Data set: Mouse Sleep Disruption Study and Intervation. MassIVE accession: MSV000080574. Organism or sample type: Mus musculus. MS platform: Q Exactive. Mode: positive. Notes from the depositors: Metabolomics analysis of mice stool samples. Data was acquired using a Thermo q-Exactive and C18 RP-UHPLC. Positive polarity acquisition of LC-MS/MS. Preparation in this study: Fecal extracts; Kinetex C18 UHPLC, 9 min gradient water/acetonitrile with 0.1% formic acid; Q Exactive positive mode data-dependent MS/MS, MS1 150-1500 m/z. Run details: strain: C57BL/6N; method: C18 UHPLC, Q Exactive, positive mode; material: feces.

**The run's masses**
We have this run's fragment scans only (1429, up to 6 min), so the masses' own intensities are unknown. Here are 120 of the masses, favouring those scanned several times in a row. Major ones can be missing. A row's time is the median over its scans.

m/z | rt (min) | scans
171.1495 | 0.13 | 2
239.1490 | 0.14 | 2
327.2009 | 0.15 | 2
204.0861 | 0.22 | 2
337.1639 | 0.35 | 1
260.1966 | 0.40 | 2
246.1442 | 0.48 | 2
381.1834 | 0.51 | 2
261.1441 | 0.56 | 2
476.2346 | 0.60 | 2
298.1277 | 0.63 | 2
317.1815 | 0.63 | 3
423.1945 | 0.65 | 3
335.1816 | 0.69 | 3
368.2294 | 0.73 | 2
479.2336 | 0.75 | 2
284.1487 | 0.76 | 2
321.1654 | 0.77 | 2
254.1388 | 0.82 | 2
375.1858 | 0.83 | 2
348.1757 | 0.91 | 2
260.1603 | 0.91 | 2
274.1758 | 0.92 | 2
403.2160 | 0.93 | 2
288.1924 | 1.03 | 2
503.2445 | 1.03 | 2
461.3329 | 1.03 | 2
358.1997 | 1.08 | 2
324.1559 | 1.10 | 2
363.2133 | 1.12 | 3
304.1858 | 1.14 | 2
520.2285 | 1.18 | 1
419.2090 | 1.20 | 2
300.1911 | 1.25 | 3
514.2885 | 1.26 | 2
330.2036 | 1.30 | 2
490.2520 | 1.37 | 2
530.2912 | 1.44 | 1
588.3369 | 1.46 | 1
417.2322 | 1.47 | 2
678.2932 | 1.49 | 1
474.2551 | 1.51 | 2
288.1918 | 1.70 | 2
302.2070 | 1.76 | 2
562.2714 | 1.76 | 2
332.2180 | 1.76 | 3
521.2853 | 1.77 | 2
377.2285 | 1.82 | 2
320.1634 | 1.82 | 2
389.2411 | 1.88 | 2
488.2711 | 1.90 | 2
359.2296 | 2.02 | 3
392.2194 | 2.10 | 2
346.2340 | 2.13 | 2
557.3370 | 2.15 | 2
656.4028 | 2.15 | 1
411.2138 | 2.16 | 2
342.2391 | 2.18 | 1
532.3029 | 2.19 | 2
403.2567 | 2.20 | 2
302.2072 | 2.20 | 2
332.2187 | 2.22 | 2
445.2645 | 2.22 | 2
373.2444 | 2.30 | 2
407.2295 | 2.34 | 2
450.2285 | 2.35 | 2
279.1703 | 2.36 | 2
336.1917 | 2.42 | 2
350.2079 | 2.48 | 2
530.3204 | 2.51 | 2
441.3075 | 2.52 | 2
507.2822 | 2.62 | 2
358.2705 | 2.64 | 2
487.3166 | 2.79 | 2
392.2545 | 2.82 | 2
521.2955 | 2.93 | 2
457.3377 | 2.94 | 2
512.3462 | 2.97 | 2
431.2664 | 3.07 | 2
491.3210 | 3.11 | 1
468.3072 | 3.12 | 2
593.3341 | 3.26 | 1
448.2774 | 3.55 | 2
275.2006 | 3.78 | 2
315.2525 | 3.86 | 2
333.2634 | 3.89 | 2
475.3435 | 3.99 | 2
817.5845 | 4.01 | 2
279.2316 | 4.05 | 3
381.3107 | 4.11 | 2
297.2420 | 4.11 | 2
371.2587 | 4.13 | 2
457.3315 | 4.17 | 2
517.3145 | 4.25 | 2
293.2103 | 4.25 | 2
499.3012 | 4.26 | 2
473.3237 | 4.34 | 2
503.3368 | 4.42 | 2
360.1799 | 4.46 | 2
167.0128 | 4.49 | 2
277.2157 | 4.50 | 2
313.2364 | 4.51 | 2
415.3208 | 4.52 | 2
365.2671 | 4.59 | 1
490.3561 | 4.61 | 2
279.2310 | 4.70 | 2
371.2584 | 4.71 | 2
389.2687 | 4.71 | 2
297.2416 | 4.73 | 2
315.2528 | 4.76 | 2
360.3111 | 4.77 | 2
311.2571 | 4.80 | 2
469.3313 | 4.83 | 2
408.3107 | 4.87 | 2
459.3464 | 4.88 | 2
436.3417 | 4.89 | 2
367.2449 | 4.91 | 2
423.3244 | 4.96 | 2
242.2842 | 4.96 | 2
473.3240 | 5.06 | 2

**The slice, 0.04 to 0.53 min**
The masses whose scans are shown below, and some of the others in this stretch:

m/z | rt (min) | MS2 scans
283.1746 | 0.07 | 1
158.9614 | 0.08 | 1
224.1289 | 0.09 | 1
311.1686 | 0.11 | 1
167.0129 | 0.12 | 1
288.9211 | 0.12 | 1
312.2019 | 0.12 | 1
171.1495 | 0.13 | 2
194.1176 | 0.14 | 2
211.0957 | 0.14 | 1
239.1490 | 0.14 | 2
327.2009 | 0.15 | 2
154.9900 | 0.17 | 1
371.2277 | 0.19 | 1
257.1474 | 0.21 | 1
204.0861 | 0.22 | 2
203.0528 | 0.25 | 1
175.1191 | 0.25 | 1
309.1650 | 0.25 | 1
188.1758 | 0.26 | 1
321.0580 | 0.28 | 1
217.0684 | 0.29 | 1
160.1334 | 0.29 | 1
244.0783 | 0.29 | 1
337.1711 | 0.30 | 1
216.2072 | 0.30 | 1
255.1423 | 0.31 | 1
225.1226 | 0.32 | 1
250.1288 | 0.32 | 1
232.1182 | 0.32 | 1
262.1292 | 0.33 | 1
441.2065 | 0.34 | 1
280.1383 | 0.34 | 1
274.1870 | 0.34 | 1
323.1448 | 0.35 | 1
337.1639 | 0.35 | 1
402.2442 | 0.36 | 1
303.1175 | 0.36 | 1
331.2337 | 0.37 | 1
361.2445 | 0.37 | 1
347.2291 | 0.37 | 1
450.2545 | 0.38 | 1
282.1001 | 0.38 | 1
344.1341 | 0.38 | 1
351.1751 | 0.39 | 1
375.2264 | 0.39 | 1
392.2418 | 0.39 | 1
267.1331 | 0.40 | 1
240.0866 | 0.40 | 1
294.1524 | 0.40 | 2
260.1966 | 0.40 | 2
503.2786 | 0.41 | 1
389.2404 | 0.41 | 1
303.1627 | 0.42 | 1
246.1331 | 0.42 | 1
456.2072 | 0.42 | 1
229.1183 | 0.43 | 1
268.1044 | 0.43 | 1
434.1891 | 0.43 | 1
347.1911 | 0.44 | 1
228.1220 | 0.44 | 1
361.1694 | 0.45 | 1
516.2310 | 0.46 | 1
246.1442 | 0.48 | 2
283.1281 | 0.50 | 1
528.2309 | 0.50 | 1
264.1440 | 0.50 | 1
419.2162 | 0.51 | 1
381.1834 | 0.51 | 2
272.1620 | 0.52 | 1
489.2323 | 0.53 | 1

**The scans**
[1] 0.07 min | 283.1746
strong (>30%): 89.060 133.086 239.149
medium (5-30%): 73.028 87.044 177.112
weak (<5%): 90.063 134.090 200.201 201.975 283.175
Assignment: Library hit: Hexaethylene glycol; C12H26O7; [M+H]+; C(O)COCCOCCOCCOCCOCCO. Compound class: Organooxygen compounds.
Fragment ions: m/z 87.044 C4H7O2+; m/z 89.060 C4H9O2+ (piece *CCOCCO); m/z 133.086 C6H13O3+ (piece *CCOCCOCCO); m/z 177.112 C8H17O4+ (piece *CCOCCOCCOCCO); m/z 239.149 C10H23O6+ (loss of C2H4O); m/z 283.175 C12H27O7+ (precursor)

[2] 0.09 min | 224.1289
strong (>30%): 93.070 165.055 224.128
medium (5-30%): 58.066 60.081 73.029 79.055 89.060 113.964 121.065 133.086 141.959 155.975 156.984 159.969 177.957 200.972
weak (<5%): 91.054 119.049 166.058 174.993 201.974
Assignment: Ion formula C12H18NO3+; adduct and structure open. Estimated probability 0.99.
Fragment ions: m/z 58.066 C3H8N+; m/z 60.081 C3H10N+; m/z 73.029 C3H5O2+; m/z 79.055 C6H7+; m/z 91.054 C7H7+; m/z 93.070 C7H9+; m/z 119.049 C8H7O+; m/z 121.065 C8H9O+; m/z 165.055 C9H9O3+ (loss of C3H9N); m/z 224.128 C12H18NO3+ (precursor)

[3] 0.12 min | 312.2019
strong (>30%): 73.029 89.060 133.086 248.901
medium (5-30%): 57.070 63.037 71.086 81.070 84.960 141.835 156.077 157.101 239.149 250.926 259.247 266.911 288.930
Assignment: Ion C13H30NO7+, likely [M+NH4]+ of C13H26O7; structure open. This scan alone may not settle the call. Estimated probability 0.85.
Chance of each structure for C13H26O7 [M+NH4]+: O=CCCOCCOCCOCCOCCOCCO (in silico), p=0.14; OCCOCCOCCOCCOCCOCC1CO1, p=0.05; something else, p=0.81
Fragment ions: m/z 57.070 C4H9+; m/z 71.086 C5H11+; m/z 73.029 C3H5O2+; m/z 81.070 C6H9+; m/z 89.060 C4H9O2+; m/z 133.086 C6H13O3+; m/z 157.101 C12H13+; m/z 239.149 C10H23O6+ (loss of C3H7NO)

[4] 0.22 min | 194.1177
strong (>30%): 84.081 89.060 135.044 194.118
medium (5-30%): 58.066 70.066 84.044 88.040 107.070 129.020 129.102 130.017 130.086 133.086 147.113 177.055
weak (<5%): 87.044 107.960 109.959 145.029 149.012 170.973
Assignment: Ion formula C11H16NO2+; adduct and structure open. Estimated probability 0.93.
Chance of each structure for C11H16NO2 [M]+: (4-carboxyphenyl)methyl-trimethylazanium, C[N+](C)(C)Cc1ccc(C(=O)O)cc1, p=0.10; something else, p=0.90
Fragment ions: m/z 58.066 C3H8N+; m/z 70.066 C4H8N+; m/z 84.044 C4H6NO+; m/z 84.081 C5H10N+; m/z 87.044 C4H7O2+; m/z 88.040 C3H6NO2+; m/z 130.086 C6H12NO2+ (loss of C5H4); m/z 135.044 C8H7O2+ (loss of C3H9N); m/z 194.118 C11H16NO2+ (precursor)

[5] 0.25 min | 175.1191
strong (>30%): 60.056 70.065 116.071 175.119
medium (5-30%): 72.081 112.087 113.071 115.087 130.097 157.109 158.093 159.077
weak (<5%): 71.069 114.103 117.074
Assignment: [M+H]+, C6H14N4O2, N=C(N)NCCCC(N)C(=O)O, Arginine [level 2]. Compound class: Organic acids and derivatives / Carboxylic acids and derivatives.
Fragment ions: m/z 70.065 C4H8N+; m/z 72.081 C4H10N+; m/z 112.087 C5H10N3+ (loss of CH5NO2); m/z 113.071 C5H9N2O+ (loss of CH6N2O); m/z 114.103 C5H12N3+ (loss of CH3NO2); m/z 115.087 C5H11N2O+ (loss of CH4N2O); m/z 116.071 C5H10NO2+ (piece *CCCC(N)C(=O)O); m/z 130.097 C5H12N3O+ (loss of CH3NO); m/z 157.109 C6H13N4O+ (loss of H2O); m/z 158.093 C6H12N3O2+ (loss of NH3); m/z 175.119 C6H15N4O2+ (precursor)

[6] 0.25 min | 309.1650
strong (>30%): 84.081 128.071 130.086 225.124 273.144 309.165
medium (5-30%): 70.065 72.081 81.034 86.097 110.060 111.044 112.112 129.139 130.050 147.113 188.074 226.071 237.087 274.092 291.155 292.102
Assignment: Level 3: C12H24N2O7 | [M+H]+ | fructosyl-lysine or isomer | NC(CCCCNCC(=O)C(O)C(O)C(O)CO)C(=O)O. (Carboxylic acids and derivatives).
Fragment ions: m/z 81.034 C5H5O+; m/z 84.081 C5H10N+; m/z 86.097 C5H12N+; m/z 110.060 C6H8NO+; m/z 111.044 C6H7O2+; m/z 128.071 C6H10NO2+; m/z 130.086 C6H12NO2+; m/z 147.113 C6H15N2O2+; m/z 225.124 C11H17N2O3+; m/z 273.144 C12H21N2O5+ (loss of 2 H2O); m/z 291.155 C12H23N2O6+ (loss of H2O); m/z 309.165 C12H25N2O7+ (precursor)

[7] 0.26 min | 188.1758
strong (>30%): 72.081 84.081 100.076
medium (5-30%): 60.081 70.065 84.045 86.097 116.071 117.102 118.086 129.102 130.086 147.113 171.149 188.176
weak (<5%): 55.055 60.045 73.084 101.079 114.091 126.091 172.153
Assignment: Putatively N1-Acetylspermidine (C9H21N3O, [M+H]+): CC(=O)NCCCNCCCCN Regioisomers cannot be ruled out by MS2. (Carboximidic acids and derivatives).
Fragment ions: m/z 60.045 C2H6NO+; m/z 60.081 C3H10N+; m/z 70.065 C4H8N+; m/z 72.081 C4H10N+ (piece *CCCCN); m/z 84.045 C4H6NO+; m/z 84.081 C5H10N+; m/z 86.097 C5H12N+; m/z 100.076 C5H10NO+ (piece *CCCNC(C)=O); m/z 114.091 C6H12NO+ (loss of C3H10N2); m/z 117.102 C5H13N2O+ (piece *NCCCNC(C)=O); m/z 171.149 C9H19N2O+ (loss of NH3); m/z 188.176 C9H22N3O+ (precursor)

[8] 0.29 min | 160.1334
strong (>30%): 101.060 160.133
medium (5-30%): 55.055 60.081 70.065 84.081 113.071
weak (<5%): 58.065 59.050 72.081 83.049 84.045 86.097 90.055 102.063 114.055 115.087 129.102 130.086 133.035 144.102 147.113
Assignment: Ion formula C8H18NO2+; adduct and structure open. Estimated probability 1.00.
Fragment ions: m/z 55.055 C4H7+; m/z 60.081 C3H10N+; m/z 70.065 C4H8N+ (loss of C4H10O2); m/z 72.081 C4H10N+ (loss of C4H8O2); m/z 83.049 C5H7O+; m/z 84.081 C5H10N+ (loss of C3H8O2); m/z 86.097 C5H12N+ (loss of C3H6O2); m/z 90.055 C3H8NO2+ (loss of C5H10); m/z 101.060 C5H9O2+ (loss of C3H9N); m/z 130.086 C6H12NO2+ (loss of C2H6); m/z 160.133 C8H18NO2+ (precursor)

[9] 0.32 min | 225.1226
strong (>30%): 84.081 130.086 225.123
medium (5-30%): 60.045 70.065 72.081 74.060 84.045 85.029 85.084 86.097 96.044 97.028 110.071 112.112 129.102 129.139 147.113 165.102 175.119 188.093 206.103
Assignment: Ion formula C11H17N2O3+; adduct and structure open. Estimated probability 0.98. Likely class: Carboxylic acids and derivatives.
Chance of each structure: 2-amino-6-(3-hydroxypyridin-1-ium-1-yl)hexanoic acid, NC(CCCC[n+]1cccc(O)c1)C(=O)O as [M]+, p=0.09; NC(CCCCN=Cc1ccco1)C(=O)O as [M+H]+ (in silico), p=0.03; something else, p=0.88
Fragment ions: m/z 60.045 C2H6NO+; m/z 70.065 C4H8N+; m/z 72.081 C4H10N+; m/z 74.060 C3H8NO+; m/z 84.045 C4H6NO+; m/z 84.081 C5H10N+; m/z 85.029 C4H5O2+; m/z 86.097 C5H12N+; m/z 96.044 C5H6NO+; m/z 97.028 C5H5O2+; m/z 112.112 C7H14N+; m/z 130.086 C6H12NO2+ (loss of C5H5NO); m/z 165.102 C9H13N2O+ (loss of C2H4O2); m/z 225.123 C11H17N2O3+ (precursor)

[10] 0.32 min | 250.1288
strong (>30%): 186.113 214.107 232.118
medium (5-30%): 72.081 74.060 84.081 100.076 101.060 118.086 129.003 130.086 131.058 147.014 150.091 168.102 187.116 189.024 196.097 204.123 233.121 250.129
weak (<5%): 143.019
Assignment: Ion C10H20NO6+, likely [M+H]+ of C10H19NO6; structure open. Estimated probability 0.91.
Chance of each structure for C10H19NO6 [M+H]+: CC(C)C(NCC1(O)OCC(O)C1O)C(=O)O (in silico), p=0.12; CC(C)C(NCC(=O)C(O)C(O)CO)C(=O)O, p=0.08; something else, p=0.80
Fragment ions: m/z 72.081 C4H10N+; m/z 74.060 C3H8NO+; m/z 84.081 C5H10N+; m/z 100.076 C5H10NO+; m/z 101.060 C5H9O2+; m/z 118.086 C5H12NO2+; m/z 130.086 C6H12NO2+; m/z 150.091 C9H12NO+; m/z 168.102 C9H14NO2+; m/z 186.113 C9H16NO3+ (loss of CH2O2 + H2O); m/z 196.097 C10H14NO3+ (loss of 3 H2O); m/z 204.123 C9H18NO4+ (loss of CH2O2); m/z 214.107 C10H16NO4+ (loss of 2 H2O); m/z 232.118 C10H18NO5+ (loss of H2O); m/z 250.129 C10H20NO6+ (precursor)

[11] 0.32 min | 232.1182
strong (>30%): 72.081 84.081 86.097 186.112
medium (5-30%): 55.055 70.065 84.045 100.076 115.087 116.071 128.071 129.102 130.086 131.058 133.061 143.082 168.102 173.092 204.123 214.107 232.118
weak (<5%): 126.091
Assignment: Appears at about the same time as scan 10, and the two masses fit one molecule, C10H19NO6, as [M+H]+ there and [M+H-H2O]+ here. The ion is then C10H18NO5+.
Fragment ions: m/z 55.055 C4H7+; m/z 70.065 C4H8N+; m/z 72.081 C4H10N+; m/z 84.045 C4H6NO+; m/z 84.081 C5H10N+; m/z 86.097 C5H12N+; m/z 100.076 C5H10NO+; m/z 116.071 C5H10NO2+; m/z 126.091 C7H12NO+; m/z 128.071 C6H10NO2+; m/z 130.086 C6H12NO2+; m/z 168.102 C9H14NO2+ (loss of CH2O2 + H2O); m/z 186.112 C9H16NO3+ (loss of CH2O2); m/z 204.123 C9H18NO4+ (loss of CO); m/z 214.107 C10H16NO4+ (loss of H2O); m/z 232.118 C10H18NO5+ (precursor)

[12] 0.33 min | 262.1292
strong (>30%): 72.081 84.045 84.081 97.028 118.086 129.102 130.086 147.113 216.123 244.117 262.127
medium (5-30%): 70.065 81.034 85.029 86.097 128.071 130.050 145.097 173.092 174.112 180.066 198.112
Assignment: Ion formula C11H20NO6+; adduct and structure open. Estimated probability 0.99. Likely class: Carboxylic acids and derivatives.
Fragment ions: m/z 70.065 C4H8N+; m/z 72.081 C4H10N+; m/z 81.034 C5H5O+; m/z 84.045 C4H6NO+; m/z 84.081 C5H10N+; m/z 85.029 C4H5O2+; m/z 86.097 C5H12N+; m/z 97.028 C5H5O2+; m/z 118.086 C5H12NO2+; m/z 128.071 C6H10NO2+; m/z 130.050 C5H8NO3+; m/z 130.086 C6H12NO2+; m/z 174.112 C8H16NO3+ (loss of C3H4O3); m/z 180.066 C9H10NO3+; m/z 198.112 C10H16NO3+ (loss of CH2O2 + H2O); m/z 216.123 C10H18NO4+ (loss of CH2O2); m/z 244.117 C11H18NO5+ (loss of H2O); m/z 262.127 C11H20NO6+ (precursor)

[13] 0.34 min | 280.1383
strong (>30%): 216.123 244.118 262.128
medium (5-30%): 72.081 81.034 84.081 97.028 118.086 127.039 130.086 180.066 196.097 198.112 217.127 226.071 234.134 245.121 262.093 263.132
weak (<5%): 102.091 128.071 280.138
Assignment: Ion C11H22NO7+, likely [M+H]+ of C11H21NO7; structure open. Estimated probability 0.91. Likely class: Carboxylic acids and derivatives.
Chance of each structure for C11H21NO7 [M+H]+: N-(1-deoxy-fructopyranos-1-yl)-valine betaine, CC(C)C(NCC1(O)OCC(O)C(O)C1O)C(=O)O, p=0.16; N-(1-Deoxy-1-fructosyl)valine, CC(C)C(NCC1(O)OC(CO)C(O)C1O)C(=O)O, p=0.13; CC(C)C(NCC(=O)C(O)C(O)C(O)CO)C(=O)O, p=0.11; something else, p=0.60
Fragment ions: m/z 72.081 C4H10N+; m/z 81.034 C5H5O+; m/z 84.081 C5H10N+; m/z 97.028 C5H5O2+; m/z 102.091 C5H12NO+; m/z 118.086 C5H12NO2+; m/z 127.039 C6H7O3+; m/z 128.071 C6H10NO2+; m/z 130.086 C6H12NO2+; m/z 180.066 C9H10NO3+; m/z 196.097 C10H14NO3+; m/z 198.112 C10H16NO3+; m/z 216.123 C10H18NO4+ (loss of CH2O2 + H2O); m/z 234.134 C10H20NO5+ (loss of CH2O2); m/z 244.118 C11H18NO5+ (loss of 2 H2O); m/z 262.128 C11H20NO6+ (loss of H2O); m/z 280.138 C11H22NO7+ (precursor)

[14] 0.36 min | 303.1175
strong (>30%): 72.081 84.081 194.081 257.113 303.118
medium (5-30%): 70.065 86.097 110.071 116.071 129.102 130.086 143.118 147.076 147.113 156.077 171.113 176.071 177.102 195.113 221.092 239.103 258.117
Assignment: Ion C12H19N2O7+, likely [M+H]+ of C12H18N2O7; structure open. Estimated probability 0.86. Likely class: Carboxylic acids and derivatives.
Fragment ions: m/z 70.065 C4H8N+; m/z 72.081 C4H10N+; m/z 84.081 C5H10N+; m/z 86.097 C5H12N+; m/z 116.071 C5H10NO2+; m/z 130.086 C6H12NO2+; m/z 143.118 C7H15N2O+; m/z 147.076 C5H11N2O3+; m/z 147.113 C6H15N2O2+; m/z 171.113 C8H15N2O2+; m/z 176.071 C10H10NO2+; m/z 177.102 C10H13N2O+; m/z 194.081 C10H12NO3+; m/z 195.113 C10H15N2O2+; m/z 221.092 C11H13N2O3+; m/z 239.103 C11H15N2O4+ (loss of CH2O2 + H2O); m/z 257.113 C11H17N2O5+ (loss of CH2O2); m/z 303.118 C12H19N2O7+ (precursor)

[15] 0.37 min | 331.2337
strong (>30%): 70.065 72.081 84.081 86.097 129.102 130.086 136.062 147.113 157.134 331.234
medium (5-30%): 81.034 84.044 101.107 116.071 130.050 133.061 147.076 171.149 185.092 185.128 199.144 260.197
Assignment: [M+H]+ of C15H30N4O4; a weak lead is alanylisoleucyllysine, CCC(C)C(NC(=O)C(C)N)C(=O)NC(CCCCN)C(=O)O or something close to it. Estimated probability 0.51. Likely class: Polypeptides.
Chance of each structure for C15H30N4O4 [M+H]+: alanylisoleucyllysine, CCC(C)C(NC(=O)C(C)N)C(=O)NC(CCCCN)C(=O)O, p=0.08; alanylleucyllysine, CC(C)CC(NC(=O)C(C)N)C(=O)NC(CCCCN)C(=O)O, p=0.06; something else, p=0.86
Fragment ions: m/z 70.065 C4H8N+; m/z 72.081 C4H10N+; m/z 81.034 C5H5O+; m/z 84.044 C4H6NO+; m/z 84.081 C5H10N+; m/z 86.097 C5H12N+; m/z 101.107 C5H13N2+; m/z 116.071 C5H10NO2+; m/z 130.050 C5H8NO3+; m/z 130.086 C6H12NO2+; m/z 133.061 C4H9N2O3+; m/z 147.076 C5H11N2O3+; m/z 147.113 C6H15N2O2+; m/z 157.134 C8H17N2O+; m/z 171.149 C9H19N2O+; m/z 185.092 C8H13N2O3+; m/z 185.128 C9H17N2O2+; m/z 199.144 C10H19N2O2+; m/z 260.197 C12H26N3O3+ (loss of C3H5NO); m/z 331.234 C15H31N4O4+ (precursor)

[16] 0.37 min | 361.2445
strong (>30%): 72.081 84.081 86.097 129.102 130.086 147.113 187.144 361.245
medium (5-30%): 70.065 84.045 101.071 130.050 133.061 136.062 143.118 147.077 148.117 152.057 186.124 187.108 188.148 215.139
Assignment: [M+H]+ of C16H32N4O5; a weak lead is Leu-Lys-Thr, CC(C)CC(N)C(=O)NC(CCCCN)C(=O)NC(C(=O)O)C(C)O or something close to it. Estimated probability 0.51. Likely class: Polypeptides.
Fragment ions: m/z 70.065 C4H8N+; m/z 72.081 C4H10N+; m/z 84.045 C4H6NO+; m/z 84.081 C5H10N+; m/z 86.097 C5H12N+; m/z 101.071 C4H9N2O+; m/z 130.050 C5H8NO3+; m/z 130.086 C6H12NO2+; m/z 133.061 C4H9N2O3+; m/z 143.118 C7H15N2O+; m/z 147.077 C5H11N2O3+; m/z 147.113 C6H15N2O2+; m/z 186.124 C8H16N3O2+; m/z 187.108 C8H15N2O3+; m/z 187.144 C9H19N2O2+; m/z 215.139 C10H19N2O3+; m/z 361.245 C16H33N4O5+ (precursor)

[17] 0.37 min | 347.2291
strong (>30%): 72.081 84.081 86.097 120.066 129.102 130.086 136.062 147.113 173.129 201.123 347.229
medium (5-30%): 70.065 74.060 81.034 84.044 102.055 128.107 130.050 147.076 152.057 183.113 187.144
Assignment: Ion C15H31N4O5+, likely [M+H]+ of C15H30N4O5; structure open. Estimated probability 0.94. Likely class: Polypeptides.
Chance of each structure for C15H30N4O5 [M+H]+: isoleucylseryllysine, CCC(C)C(N)C(=O)NC(CO)C(=O)NC(CCCCN)C(=O)O, p=0.13; Leu-Ser-Lys, CC(C)CC(N)C(=O)NC(CO)C(=O)NC(CCCCN)C(=O)O, p=0.09; serylisoleucyllysine, CCC(C)C(NC(=O)C(N)CO)C(=O)NC(CCCCN)C(=O)O, p=0.06; serylleucyllysine, CC(C)CC(NC(=O)C(N)CO)C(=O)NC(CCCCN)C(=O)O, p=0.05; something else, p=0.67
Fragment ions: m/z 70.065 C4H8N+; m/z 72.081 C4H10N+; m/z 74.060 C3H8NO+; m/z 81.034 C5H5O+; m/z 84.044 C4H6NO+; m/z 84.081 C5H10N+; m/z 86.097 C5H12N+; m/z 102.055 C4H8NO2+; m/z 128.107 C7H14NO+; m/z 130.050 C5H8NO3+; m/z 130.086 C6H12NO2+; m/z 147.076 C5H11N2O3+; m/z 147.113 C6H15N2O2+; m/z 173.129 C8H17N2O2+; m/z 183.113 C9H15N2O2+; m/z 187.144 C9H19N2O2+; m/z 201.123 C9H17N2O3+; m/z 347.229 C15H31N4O5+ (precursor)

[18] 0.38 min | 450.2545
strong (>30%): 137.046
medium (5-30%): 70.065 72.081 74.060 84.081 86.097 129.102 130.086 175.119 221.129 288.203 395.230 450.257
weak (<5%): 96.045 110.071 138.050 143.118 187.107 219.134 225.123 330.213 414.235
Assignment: Small ions: 86.097 C5H12N+, 84.081 C5H10N+, 74.060 C3H8NO+, 72.081 C4H10N+, 70.065 C4H8N+.

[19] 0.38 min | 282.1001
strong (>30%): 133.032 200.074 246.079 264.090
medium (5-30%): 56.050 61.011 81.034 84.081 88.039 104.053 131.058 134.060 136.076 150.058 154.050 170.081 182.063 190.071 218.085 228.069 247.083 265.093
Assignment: Ion C10H20NO6S+, likely [M+H]+ of C10H19NO6S; structure open. Estimated probability 0.86.
Chance of each structure for C10H19NO6S [M+H]+: CSCCC(NCC(=O)C(O)C(O)CO)C(=O)O, p=0.12; something else, p=0.88
Fragment ions: m/z 56.050 C3H6N+; m/z 61.011 C2H5S+; m/z 81.034 C5H5O+; m/z 84.081 C5H10N+; m/z 88.039 C3H6NO2+; m/z 104.053 C4H10NS+; m/z 133.032 C5H9O2S+; m/z 134.060 C8H8NO+; m/z 136.076 C8H10NO+; m/z 150.058 C5H12NO2S+; m/z 154.050 C7H8NO3+; m/z 170.081 C8H12NO3+; m/z 182.063 C9H12NOS+; m/z 190.071 C7H12NO5+ (loss of C3H8OS); m/z 200.074 C9H14NO2S+; m/z 218.085 C9H16NO3S+ (loss of CH2O2 + H2O); m/z 228.069 C10H14NO3S+ (loss of 3 H2O); m/z 246.079 C10H16NO4S+ (loss of 2 H2O); m/z 264.090 C10H18NO5S+ (loss of H2O)

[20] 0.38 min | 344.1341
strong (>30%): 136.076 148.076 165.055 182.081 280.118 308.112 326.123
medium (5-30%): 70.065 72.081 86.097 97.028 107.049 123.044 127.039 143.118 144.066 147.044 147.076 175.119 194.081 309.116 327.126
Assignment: Ion C15H22NO8+, likely [M+H]+ of C15H21NO8; structure open. Estimated probability 0.95. Likely class: Carboxylic acids and derivatives.
Chance of each structure for C15H21NO8 [M+H]+: N-(1-deoxy-fructopyranos-1-yl)-tyrosine betaine, O=C(O)C(Cc1ccc(O)cc1)NCC1(O)OCC(O)C(O)C1O, p=0.18; N-Fructosyl tyrosine, O=C(O)C(Cc1ccc(O)cc1)NCC1(O)OC(CO)C(O)C1O, p=0.17; O=C(O)C(Cc1ccc(O)cc1)NCC(=O)C(O)C(O)C(O)CO, p=0.03; something else, p=0.62
Fragment ions: m/z 70.065 C4H8N+; m/z 72.081 C4H10N+; m/z 86.097 C5H12N+; m/z 97.028 C5H5O2+; m/z 107.049 C7H7O+; m/z 123.044 C7H7O2+; m/z 127.039 C6H7O3+; m/z 136.076 C8H10NO+; m/z 144.066 C6H10NO3+; m/z 147.044 C9H7O2+; m/z 148.076 C9H10NO+; m/z 165.055 C9H9O3+; m/z 182.081 C9H12NO3+; m/z 194.081 C10H12NO3+; m/z 280.118 C14H18NO5+ (loss of CH2O2 + H2O); m/z 308.112 C15H18NO6+ (loss of 2 H2O); m/z 326.123 C15H20NO7+ (loss of H2O)

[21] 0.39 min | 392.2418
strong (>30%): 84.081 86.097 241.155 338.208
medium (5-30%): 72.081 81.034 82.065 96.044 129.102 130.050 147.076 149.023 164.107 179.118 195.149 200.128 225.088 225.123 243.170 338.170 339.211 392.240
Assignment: Small ions: 147.076 C5H11N2O3+, 130.050 C5H8NO3+, 86.097 C5H12N+, 84.081 C5H10N+, 82.065 C5H8N+, 81.034 C5H5O+, 72.081 C4H10N+.

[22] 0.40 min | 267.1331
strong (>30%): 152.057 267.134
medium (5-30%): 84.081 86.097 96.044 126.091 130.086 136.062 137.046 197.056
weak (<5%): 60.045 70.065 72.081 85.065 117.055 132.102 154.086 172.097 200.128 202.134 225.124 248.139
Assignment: Ion formula probably C13H19N2O4+. This scan alone may not settle the call.

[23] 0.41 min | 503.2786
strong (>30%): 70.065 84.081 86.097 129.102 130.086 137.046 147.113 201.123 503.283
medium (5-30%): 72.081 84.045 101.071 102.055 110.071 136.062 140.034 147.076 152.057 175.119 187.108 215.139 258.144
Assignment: Small ions: 147.113 C6H15N2O2+, 147.076 C5H11N2O3+, 140.034 C6H6NO3+, 102.055 C4H8NO2+, 101.071 C4H9N2O+, 86.097 C5H12N+, 84.081 C5H10N+, 84.045 C4H6NO+, 72.081 C4H10N+, 70.065 C4H8N+.

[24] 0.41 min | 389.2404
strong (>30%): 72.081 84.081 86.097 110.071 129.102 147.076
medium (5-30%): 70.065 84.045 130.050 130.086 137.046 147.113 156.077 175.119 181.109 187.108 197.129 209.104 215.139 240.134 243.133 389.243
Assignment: [M+H]+ of C17H32N4O6; a weak lead is glutamylleucyllysine, CC(C)CC(NC(=O)C(N)CCC(=O)O)C(=O)NC(CCCCN)C(=O)O or something close to it. Estimated probability 0.52. Likely class: Polypeptides.
Chance of each structure for C17H32N4O6 [M+H]+: glutamylleucyllysine, CC(C)CC(NC(=O)C(N)CCC(=O)O)C(=O)NC(CCCCN)C(=O)O, p=0.21; leucylglutamyllysine, CC(C)CC(N)C(=O)NC(CCC(=O)O)C(=O)NC(CCCCN)C(=O)O, p=0.09; glutamylisoleucyllysine, CCC(C)C(NC(=O)C(N)CCC(=O)O)C(=O)NC(CCCCN)C(=O)O, p=0.06; IEK, CCC(C)C(N)C(=O)NC(CCC(=O)O)C(=O)NC(CCCCN)C(=O)O, p=0.04; something else, p=0.60
Fragment ions: m/z 70.065 C4H8N+; m/z 72.081 C4H10N+; m/z 84.045 C4H6NO+; m/z 84.081 C5H10N+; m/z 86.097 C5H12N+; m/z 110.071 C5H8N3+; m/z 130.050 C5H8NO3+; m/z 130.086 C6H12NO2+; m/z 137.046 C5H5N4O+; m/z 147.076 C5H11N2O3+; m/z 147.113 C6H15N2O2+; m/z 156.077 C6H10N3O2+; m/z 175.119 C6H15N4O2+; m/z 181.109 C8H13N4O+; m/z 187.108 C8H15N2O3+; m/z 197.129 C10H17N2O2+; m/z 209.104 C9H13N4O2+; m/z 215.139 C10H19N2O3+; m/z 240.134 C11H18N3O3+; m/z 243.133 C11H19N2O4+; m/z 389.243 C17H33N4O6+ (precursor)

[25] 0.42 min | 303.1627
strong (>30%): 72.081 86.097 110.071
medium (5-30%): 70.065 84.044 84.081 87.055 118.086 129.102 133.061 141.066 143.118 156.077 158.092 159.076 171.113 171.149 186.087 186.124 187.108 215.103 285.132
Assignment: Small ions: 118.086 C5H12NO2+, 110.071 C5H8N3+, 87.055 C3H7N2O+, 86.097 C5H12N+, 84.081 C5H10N+, 84.044 C4H6NO+, 72.081 C4H10N+, 70.065 C4H8N+.

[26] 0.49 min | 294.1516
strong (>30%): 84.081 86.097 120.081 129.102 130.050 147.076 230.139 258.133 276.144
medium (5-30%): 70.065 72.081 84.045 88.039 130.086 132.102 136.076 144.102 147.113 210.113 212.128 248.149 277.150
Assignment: Small ions: 88.039 C3H6NO2+, 86.097 C5H12N+, 84.081 C5H10N+, 84.045 C4H6NO+, 72.081 C4H10N+, 70.065 C4H8N+.

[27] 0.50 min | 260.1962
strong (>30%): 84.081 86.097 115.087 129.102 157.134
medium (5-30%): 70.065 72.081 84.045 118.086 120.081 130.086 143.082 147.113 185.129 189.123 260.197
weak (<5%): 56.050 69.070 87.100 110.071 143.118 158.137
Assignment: [M+H]+ of C12H25N3O3; a weak lead is Lysyl-Isoleucine, CCC(C)C(NC(=O)C(N)CCCCN)C(=O)O or something close to it. Estimated probability 0.66. Likely class: Carboxylic acids and derivatives.
Fragment ions: m/z 56.050 C3H6N+; m/z 70.065 C4H8N+; m/z 72.081 C4H10N+; m/z 84.045 C4H6NO+; m/z 84.081 C5H10N+; m/z 86.097 C5H12N+; m/z 110.071 C5H8N3+; m/z 115.087 C5H11N2O+; m/z 118.086 C5H12NO2+; m/z 130.086 C6H12NO2+; m/z 143.082 C6H11N2O2+; m/z 143.118 C7H15N2O+; m/z 147.113 C6H15N2O2+; m/z 157.134 C8H17N2O+; m/z 185.129 C9H17N2O2+ (loss of C3H9NO); m/z 189.123 C8H17N2O3+ (loss of C4H9N); m/z 260.197 C12H26N3O3+ (precursor)

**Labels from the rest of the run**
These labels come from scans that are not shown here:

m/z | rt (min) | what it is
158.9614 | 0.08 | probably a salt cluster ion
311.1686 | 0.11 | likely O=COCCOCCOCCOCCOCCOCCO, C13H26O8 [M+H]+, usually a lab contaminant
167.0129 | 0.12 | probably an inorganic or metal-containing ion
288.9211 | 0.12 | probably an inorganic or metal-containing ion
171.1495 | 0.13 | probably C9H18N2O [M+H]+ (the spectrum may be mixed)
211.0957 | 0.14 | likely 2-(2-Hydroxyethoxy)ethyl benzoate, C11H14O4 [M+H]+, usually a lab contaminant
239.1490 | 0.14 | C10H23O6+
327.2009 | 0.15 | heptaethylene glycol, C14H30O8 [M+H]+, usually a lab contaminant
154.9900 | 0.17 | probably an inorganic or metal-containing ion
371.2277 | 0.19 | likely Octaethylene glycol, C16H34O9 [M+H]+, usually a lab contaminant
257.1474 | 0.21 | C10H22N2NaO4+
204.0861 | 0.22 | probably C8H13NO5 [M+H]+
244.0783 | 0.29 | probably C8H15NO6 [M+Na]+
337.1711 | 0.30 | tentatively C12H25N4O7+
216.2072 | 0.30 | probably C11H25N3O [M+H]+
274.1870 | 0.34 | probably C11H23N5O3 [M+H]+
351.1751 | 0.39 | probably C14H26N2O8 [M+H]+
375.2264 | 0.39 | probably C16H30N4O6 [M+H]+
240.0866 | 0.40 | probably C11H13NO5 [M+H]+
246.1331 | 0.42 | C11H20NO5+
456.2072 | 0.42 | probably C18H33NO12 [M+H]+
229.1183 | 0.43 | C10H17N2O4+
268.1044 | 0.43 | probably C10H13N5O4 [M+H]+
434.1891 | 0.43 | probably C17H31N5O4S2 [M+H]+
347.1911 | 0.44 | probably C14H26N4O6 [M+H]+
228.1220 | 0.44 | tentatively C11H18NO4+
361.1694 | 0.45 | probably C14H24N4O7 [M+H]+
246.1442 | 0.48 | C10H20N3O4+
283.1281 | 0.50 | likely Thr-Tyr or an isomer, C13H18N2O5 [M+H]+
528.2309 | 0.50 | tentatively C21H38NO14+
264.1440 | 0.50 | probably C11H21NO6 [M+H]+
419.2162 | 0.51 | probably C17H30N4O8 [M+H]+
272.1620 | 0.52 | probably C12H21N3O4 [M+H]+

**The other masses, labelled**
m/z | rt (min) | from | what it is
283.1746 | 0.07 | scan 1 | putatively Hexaethylene glycol, C12H26O7 [M+H]+, usually a lab contaminant
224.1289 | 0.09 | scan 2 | C12H18NO3+
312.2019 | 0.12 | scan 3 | probably C13H26O7 [M+NH4]+
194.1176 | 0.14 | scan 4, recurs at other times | C11H16NO2+ (perhaps background, or a peak's tail)
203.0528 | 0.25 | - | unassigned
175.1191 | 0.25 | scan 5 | putatively Arginine, C6H14N4O2 [M+H]+
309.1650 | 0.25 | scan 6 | tentatively fructosyl-lysine or an isomer, C12H24N2O7 [M+H]+
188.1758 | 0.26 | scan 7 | putatively N1-Acetylspermidine, C9H21N3O [M+H]+
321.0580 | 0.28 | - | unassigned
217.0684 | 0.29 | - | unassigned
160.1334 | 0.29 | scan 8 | C8H18NO2+
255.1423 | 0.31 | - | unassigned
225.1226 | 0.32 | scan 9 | C11H17N2O3+
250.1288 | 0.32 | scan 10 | probably C10H19NO6 [M+H]+
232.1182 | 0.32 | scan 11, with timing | probably [M+H-H2O]+ of the molecule that gives 250.1288 (C10H19NO6)
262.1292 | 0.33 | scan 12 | C11H20NO6+
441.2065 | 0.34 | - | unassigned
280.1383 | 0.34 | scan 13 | probably C11H21NO7 [M+H]+
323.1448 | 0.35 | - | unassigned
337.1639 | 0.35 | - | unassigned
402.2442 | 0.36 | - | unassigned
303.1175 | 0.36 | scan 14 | probably C12H18N2O7 [M+H]+
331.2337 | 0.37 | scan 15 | tentatively alanylisoleucyllysine or an isomer, C15H30N4O4 [M+H]+
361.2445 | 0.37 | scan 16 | tentatively Leu-Lys-Thr or an isomer, C16H32N4O5 [M+H]+
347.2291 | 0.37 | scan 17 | probably C15H30N4O5 [M+H]+
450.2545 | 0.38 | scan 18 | unassigned
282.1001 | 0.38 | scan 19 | probably C10H19NO6S [M+H]+
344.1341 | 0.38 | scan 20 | probably C15H21NO8 [M+H]+
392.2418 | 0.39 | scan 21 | unassigned
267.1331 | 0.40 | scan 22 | tentatively C13H19N2O4+
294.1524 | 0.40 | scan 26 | unassigned
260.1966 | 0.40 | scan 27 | tentatively Lysyl-Isoleucine or an isomer, C12H25N3O3 [M+H]+
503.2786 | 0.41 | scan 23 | unassigned
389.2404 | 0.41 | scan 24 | tentatively glutamylleucyllysine or an isomer, C17H32N4O6 [M+H]+
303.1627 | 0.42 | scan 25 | unassigned
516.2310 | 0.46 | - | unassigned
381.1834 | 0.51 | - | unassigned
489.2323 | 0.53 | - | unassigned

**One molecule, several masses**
- At 0.32 min, 2 masses probably come from one molecule, C10H19NO6: 250.1288 [M+H]+ and 232.1182 [M+H-H2O]+.